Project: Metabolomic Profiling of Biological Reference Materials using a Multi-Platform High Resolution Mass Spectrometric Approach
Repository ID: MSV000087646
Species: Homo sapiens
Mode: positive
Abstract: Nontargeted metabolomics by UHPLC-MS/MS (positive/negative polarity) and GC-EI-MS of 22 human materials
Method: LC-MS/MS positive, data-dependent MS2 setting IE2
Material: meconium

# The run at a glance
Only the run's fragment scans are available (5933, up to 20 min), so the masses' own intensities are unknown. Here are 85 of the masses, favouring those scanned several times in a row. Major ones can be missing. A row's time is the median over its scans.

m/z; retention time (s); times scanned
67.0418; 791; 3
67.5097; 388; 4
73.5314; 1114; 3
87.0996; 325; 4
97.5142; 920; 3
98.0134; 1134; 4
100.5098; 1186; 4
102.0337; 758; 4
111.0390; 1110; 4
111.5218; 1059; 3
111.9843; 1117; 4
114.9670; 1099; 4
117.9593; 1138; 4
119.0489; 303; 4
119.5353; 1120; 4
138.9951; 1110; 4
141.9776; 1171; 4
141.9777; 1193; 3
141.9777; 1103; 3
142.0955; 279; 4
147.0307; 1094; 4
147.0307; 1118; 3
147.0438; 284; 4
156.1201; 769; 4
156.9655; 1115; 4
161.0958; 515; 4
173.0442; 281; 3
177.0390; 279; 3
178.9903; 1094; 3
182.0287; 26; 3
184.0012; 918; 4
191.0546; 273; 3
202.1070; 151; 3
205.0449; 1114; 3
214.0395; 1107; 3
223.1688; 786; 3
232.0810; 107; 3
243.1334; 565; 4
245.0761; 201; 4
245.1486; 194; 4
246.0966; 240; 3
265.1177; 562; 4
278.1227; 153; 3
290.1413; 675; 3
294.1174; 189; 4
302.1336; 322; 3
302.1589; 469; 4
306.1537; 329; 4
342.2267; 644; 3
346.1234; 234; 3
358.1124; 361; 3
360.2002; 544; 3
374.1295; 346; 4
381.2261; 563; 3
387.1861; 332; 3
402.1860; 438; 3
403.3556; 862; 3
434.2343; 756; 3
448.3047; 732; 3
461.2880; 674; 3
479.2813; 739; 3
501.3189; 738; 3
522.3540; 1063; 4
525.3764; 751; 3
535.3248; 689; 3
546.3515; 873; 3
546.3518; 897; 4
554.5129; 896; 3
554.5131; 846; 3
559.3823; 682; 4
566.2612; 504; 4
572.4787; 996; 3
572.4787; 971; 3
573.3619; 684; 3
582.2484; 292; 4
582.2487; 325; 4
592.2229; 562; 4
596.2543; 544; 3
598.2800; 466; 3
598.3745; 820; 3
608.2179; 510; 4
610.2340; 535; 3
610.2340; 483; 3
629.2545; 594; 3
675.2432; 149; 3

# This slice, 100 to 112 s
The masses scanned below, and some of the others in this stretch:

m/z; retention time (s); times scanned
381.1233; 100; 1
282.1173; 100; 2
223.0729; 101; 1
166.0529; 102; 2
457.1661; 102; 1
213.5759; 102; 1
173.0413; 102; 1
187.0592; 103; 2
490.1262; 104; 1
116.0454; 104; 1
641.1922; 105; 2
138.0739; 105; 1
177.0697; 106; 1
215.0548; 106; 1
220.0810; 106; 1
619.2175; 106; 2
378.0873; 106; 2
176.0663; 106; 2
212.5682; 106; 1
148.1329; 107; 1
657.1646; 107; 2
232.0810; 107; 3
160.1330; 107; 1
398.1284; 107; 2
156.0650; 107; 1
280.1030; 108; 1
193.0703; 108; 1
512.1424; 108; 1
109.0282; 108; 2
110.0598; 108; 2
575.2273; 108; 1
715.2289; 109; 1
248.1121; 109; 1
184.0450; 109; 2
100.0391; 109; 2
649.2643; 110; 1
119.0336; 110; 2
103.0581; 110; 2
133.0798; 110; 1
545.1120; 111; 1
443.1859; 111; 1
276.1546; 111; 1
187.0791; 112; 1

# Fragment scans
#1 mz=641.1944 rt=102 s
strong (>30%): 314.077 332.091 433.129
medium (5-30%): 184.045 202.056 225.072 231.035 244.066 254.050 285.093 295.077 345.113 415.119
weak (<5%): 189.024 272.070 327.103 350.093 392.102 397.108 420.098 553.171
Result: Formula candidates: C24H38N2O16P+ 0.10. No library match.

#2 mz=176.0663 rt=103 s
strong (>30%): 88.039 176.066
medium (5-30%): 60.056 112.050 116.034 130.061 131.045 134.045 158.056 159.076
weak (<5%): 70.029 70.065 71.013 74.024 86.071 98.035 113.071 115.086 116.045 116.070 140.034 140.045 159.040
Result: [M+H]+ of Guanidinosuccinate (C5H9N3O4); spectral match. N=C(N)NC(CC(=O)O)C(=O)O Regioisomers cannot be ruled out by MS2. Compound class: Organic acids and derivatives / Carboxylic acids and derivatives.
Annotated peaks: 176.066 C5H10N3O4+ precursor; 159.040 C5H7N2O4+ loss of NH3; 158.056 C5H8N3O3+ loss of H2O; 140.045 C5H6N3O2+ loss of 2 H2O; 134.045 C4H8NO4+ loss of CH2N2; 131.045 C4H7N2O3+ loss of CH3NO; 130.061 C4H8N3O2+ loss of CH2O2; 116.045 C3H6N3O2+ loss of C2H4O2; 116.034 C4H6NO3+ loss of CH4N2O; 112.050 C4H6N3O+ loss of CH2O2 + H2O; 98.035 C3H4N3O+ loss of C2H6O3; 88.039 C3H6NO2+ loss of C2H4N2O2; 86.071 C3H8N3+ loss of C2H2O4; 74.024 C2H4NO2+ loss of C3H6N2O2; 70.029 C3H4NO+ loss of C2H6N2O3

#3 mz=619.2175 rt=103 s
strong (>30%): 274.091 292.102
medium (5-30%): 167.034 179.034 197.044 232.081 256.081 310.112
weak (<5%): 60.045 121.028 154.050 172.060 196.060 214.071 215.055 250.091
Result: Composition C22H39N2O18+; not identified further.
Annotated peaks: 310.112 C11H20NO9+; 292.102 C11H18NO8+; 274.091 C11H16NO7+; 256.081 C11H14NO6+; 232.081 C9H14NO6+; 215.055 C9H11O6+; 197.044 C9H9O5+; 179.034 C9H7O4+; 167.034 C8H7O4+

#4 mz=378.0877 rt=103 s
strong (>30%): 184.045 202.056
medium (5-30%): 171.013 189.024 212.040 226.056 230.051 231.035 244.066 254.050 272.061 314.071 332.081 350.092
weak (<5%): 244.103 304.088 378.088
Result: Mass differences fit CO to 350.092, CH2O2 + H2O to 314.071, C6H8O6 to 202.056. Formula: undetermined. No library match.

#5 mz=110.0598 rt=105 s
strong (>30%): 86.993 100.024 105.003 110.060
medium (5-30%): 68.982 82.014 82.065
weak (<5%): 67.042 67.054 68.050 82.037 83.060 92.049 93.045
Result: Composition C6H8NO+; not identified further. A better scan would help confirm this. Much of the strong signal is not assigned to this ion.

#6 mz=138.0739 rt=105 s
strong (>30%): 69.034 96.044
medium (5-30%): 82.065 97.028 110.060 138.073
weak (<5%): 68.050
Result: Formula: undetermined. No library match.

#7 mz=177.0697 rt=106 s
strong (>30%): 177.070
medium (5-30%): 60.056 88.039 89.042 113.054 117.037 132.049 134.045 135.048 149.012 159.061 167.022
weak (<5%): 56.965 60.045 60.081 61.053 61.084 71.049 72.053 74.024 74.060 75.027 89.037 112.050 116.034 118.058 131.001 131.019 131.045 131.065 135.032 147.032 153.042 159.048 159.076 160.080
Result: Composition C5H10N3O4+; not identified further. The selected precursor is its M+1 isotope peak.

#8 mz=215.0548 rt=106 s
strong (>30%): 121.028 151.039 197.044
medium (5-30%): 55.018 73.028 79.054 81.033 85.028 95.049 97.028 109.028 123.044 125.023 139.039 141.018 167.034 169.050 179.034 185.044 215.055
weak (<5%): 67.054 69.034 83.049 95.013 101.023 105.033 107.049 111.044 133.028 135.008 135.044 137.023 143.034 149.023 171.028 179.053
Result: Composition C9H11O6+; not identified further.
Annotated peaks: 215.055 C9H11O6+ precursor; 197.044 C9H9O5+ loss of H2O; 185.044 C8H9O5+ loss of CH2O; 179.034 C9H7O4+ loss of 2 H2O; 169.050 C8H9O4+ loss of CH2O2; 167.034 C8H7O4+ loss of CH4O2; 151.039 C8H7O3+ loss of CH2O2 + H2O; 141.018 C6H5O4+ loss of C3H6O2; 139.039 C7H7O3+ loss of C2H4O3; 125.023 C6H5O3+ loss of C3H6O3; 123.044 C7H7O2+ loss of C2H4O4; 121.028 C7H5O2+ loss of C2H6O4; 109.028 C6H5O2+ loss of C3H6O4; 107.049 C7H7O+ loss of C2H4O5; 97.028 C5H5O2+ loss of C4H6O4; 95.049 C6H7O+ loss of C3H4O5; 85.028 C4H5O2+ loss of C5H6O4; 81.033 C5H5O+ loss of C4H6O5; 79.054 C6H7+ loss of C3H4O6; 73.028 C3H5O2+ loss of C6H6O4; 67.054 C5H7+ loss of C4H4O6; 55.018 C3H3O+ loss of C6H8O5

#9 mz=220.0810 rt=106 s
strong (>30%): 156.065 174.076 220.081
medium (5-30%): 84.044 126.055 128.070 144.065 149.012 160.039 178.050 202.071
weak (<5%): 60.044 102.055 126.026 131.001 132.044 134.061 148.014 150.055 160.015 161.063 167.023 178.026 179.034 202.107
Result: Level 3: C8H13NO6 | [M+H]+ | CC(NC(CCC(=O)O)C(=O)O)C(=O)O or isomer.
Annotated peaks: 220.081 C8H14NO6+ precursor; 202.071 C8H12NO5+ loss of H2O; 174.076 C7H12NO4+ loss of CH2O2; 156.065 C7H10NO3+ loss of CH2O2 + H2O; 128.070 C6H10NO2+ loss of C2H4O4; 102.055 C4H8NO2+ loss of C4H6O4; 84.044 C4H6NO+ loss of C4H8O5

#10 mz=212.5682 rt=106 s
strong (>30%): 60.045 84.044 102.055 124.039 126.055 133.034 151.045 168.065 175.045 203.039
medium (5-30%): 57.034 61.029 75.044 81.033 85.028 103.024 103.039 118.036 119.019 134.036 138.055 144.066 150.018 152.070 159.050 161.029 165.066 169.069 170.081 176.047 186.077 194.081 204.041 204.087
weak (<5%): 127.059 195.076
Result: Formula: undetermined. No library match.

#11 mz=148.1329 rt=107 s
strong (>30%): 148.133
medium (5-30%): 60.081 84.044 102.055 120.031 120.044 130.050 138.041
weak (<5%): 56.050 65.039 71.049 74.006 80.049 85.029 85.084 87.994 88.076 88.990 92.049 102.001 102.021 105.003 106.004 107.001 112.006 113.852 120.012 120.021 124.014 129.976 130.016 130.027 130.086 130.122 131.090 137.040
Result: Best ion formula, uncertain: C7H18NO2+.

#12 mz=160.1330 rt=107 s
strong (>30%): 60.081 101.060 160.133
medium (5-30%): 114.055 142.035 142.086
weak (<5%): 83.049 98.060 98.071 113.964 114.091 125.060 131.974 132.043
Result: Best ion formula, uncertain: C8H18NO2+. The call may need more than this one scan.
Annotated peaks: 160.133 C8H18NO2+ precursor; 101.060 C5H9O2+ loss of C3H9N; 83.049 C5H7O+; 60.081 C3H10N+ loss of C5H8O2

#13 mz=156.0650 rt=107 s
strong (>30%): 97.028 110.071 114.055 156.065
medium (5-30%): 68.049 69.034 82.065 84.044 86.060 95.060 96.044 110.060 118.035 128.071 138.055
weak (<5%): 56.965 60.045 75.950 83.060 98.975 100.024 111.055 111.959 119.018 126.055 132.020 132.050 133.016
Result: Composition C7H10NO3+; not identified further. Possibly formed in the source.
Annotated peaks: 156.065 C7H10NO3+ precursor; 138.055 C7H8NO2+ loss of H2O; 128.071 C6H10NO2+ loss of CO; 114.055 C5H8NO2+ loss of C2H2O; 110.060 C6H8NO+ loss of CH2O2; 97.028 C5H5O2+ loss of C2H5NO; 96.044 C5H6NO+ loss of C2H4O2; 86.060 C4H8NO+ loss of C3H2O2; 84.044 C4H6NO+ loss of C3H4O2; 82.065 C5H8N+ loss of C2H2O3; 69.034 C4H5O+ loss of C3H5NO2; 68.049 C4H6N+ loss of C3H4O3

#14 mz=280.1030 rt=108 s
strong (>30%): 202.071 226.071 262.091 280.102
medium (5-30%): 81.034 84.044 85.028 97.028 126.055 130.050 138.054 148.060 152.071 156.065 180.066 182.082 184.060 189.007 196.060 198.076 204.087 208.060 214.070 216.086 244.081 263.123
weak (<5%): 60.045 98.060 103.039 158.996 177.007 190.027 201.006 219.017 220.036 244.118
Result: Ion C10H18NO8+, likely [M+H]+ of C10H17NO8; structure open.
Annotated peaks: 280.102 C10H18NO8+ precursor; 262.091 C10H16NO7+ loss of H2O; 244.081 C10H14NO6+ loss of 2 H2O; 226.071 C10H12NO5+ loss of 3 H2O; 216.086 C9H14NO5+ loss of CH2O2 + H2O; 214.070 C9H12NO5+; 208.060 C10H10NO4+; 204.087 C8H14NO5+ loss of C2H4O3; 202.071 C8H12NO5+ loss of C2H6O3; 198.076 C9H12NO4+; 196.060 C9H10NO4+; 184.060 C8H10NO4+; 182.082 C9H12NO3+; 180.066 C9H10NO3+; 156.065 C7H10NO3+ loss of C3H8O5; 152.071 C8H10NO2+; 148.060 C5H10NO4+ loss of C5H8O4; 138.054 C7H8NO2+; 130.050 C5H8NO3+ loss of C5H10O5; 126.055 C6H8NO2+ loss of C4H10O6; 103.039 C4H7O3+ loss of C6H11NO5; 98.060 C5H8NO+ loss of C5H10O7; 97.028 C5H5O2+ loss of C5H13NO6; 85.028 C4H5O2+ loss of C6H13NO6; 84.044 C4H6NO+ loss of C6H12O7; 81.034 C5H5O+ loss of C5H13NO7; 60.045 C2H6NO+

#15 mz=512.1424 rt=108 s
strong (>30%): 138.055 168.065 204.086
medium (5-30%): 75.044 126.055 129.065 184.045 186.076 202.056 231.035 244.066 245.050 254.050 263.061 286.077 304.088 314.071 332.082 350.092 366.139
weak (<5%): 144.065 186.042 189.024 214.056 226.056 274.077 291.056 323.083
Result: Small ions: 168.065 C8H10NO3+, 138.055 C7H8NO2+, 129.065 C5H9N2O2+, 126.055 C6H8NO2+, 75.044 C3H7O2+. Formula candidates: C19H30NO13S+ 0.37. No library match.

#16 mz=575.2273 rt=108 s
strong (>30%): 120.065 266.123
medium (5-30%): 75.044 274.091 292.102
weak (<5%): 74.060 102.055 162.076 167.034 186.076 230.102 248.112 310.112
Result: Composition C21H39N2O16+; not identified further.
Annotated peaks: 292.102 C11H18NO8+; 274.091 C11H16NO7+; 266.123 C10H20NO7+; 248.112 C10H18NO6+; 120.065 C4H10NO3+; 75.044 C3H7O2+; 74.060 C3H8NO+

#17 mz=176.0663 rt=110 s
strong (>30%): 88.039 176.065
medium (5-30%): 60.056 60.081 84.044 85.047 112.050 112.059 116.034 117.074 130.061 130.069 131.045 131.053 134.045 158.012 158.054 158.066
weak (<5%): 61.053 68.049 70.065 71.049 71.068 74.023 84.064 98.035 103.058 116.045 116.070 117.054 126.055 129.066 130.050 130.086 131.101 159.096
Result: Mass differences fit CH3NO to 131.045, CH2O2 to 130.061, CH2O2 + H2O to 112.050. Small ions: 130.050 C5H8NO3+, 129.066 C5H9N2O2+, 126.055 C6H8NO2+, 117.054 C5H9O3+, 116.034 C4H6NO3+, 112.050 C4H6N3O+, 88.039 C3H6NO2+, 84.044 C4H6NO+, 74.023 C2H4NO2+, 71.049 C4H7O+, 70.065 C4H8N+. Often a marker: 84.044 (glutamate or glutamine fragment); isomers are possible. Formula: undetermined. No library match.

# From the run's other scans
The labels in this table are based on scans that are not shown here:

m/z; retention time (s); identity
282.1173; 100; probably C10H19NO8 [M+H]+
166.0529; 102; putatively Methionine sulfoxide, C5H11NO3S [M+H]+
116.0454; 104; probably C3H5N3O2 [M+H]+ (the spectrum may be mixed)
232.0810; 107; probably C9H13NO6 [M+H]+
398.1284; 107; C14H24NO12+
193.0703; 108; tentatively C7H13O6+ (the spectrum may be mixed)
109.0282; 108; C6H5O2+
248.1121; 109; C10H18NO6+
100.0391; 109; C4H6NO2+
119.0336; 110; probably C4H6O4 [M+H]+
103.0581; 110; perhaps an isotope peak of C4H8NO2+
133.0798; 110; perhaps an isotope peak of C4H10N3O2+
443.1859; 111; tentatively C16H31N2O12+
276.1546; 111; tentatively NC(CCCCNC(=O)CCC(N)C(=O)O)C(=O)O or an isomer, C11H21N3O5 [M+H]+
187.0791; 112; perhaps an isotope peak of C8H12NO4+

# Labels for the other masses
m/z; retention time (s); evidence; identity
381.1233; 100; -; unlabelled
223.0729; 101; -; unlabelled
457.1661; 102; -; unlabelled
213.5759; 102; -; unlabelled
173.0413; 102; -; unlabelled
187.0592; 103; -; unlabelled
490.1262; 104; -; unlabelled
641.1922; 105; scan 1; unlabelled
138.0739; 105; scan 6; unlabelled
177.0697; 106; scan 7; perhaps an isotope peak of C5H10N3O4+
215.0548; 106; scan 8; C9H11O6+
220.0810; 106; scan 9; tentatively CC(NC(CCC(=O)O)C(=O)O)C(=O)O or an isomer, C8H13NO6 [M+H]+
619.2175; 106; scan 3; C22H39N2O18+
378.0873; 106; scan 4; unlabelled
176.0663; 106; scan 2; putatively Guanidinosuccinate, C5H9N3O4 [M+H]+
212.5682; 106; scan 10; unlabelled
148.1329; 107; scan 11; tentatively C7H18NO2+
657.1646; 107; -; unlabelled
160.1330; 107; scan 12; tentatively C8H18NO2+
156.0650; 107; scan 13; C7H10NO3+
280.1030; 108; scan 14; probably C10H17NO8 [M+H]+
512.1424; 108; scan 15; unlabelled
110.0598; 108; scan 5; probably C6H8NO+ (the spectrum may be mixed)
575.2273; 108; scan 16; C21H39N2O16+
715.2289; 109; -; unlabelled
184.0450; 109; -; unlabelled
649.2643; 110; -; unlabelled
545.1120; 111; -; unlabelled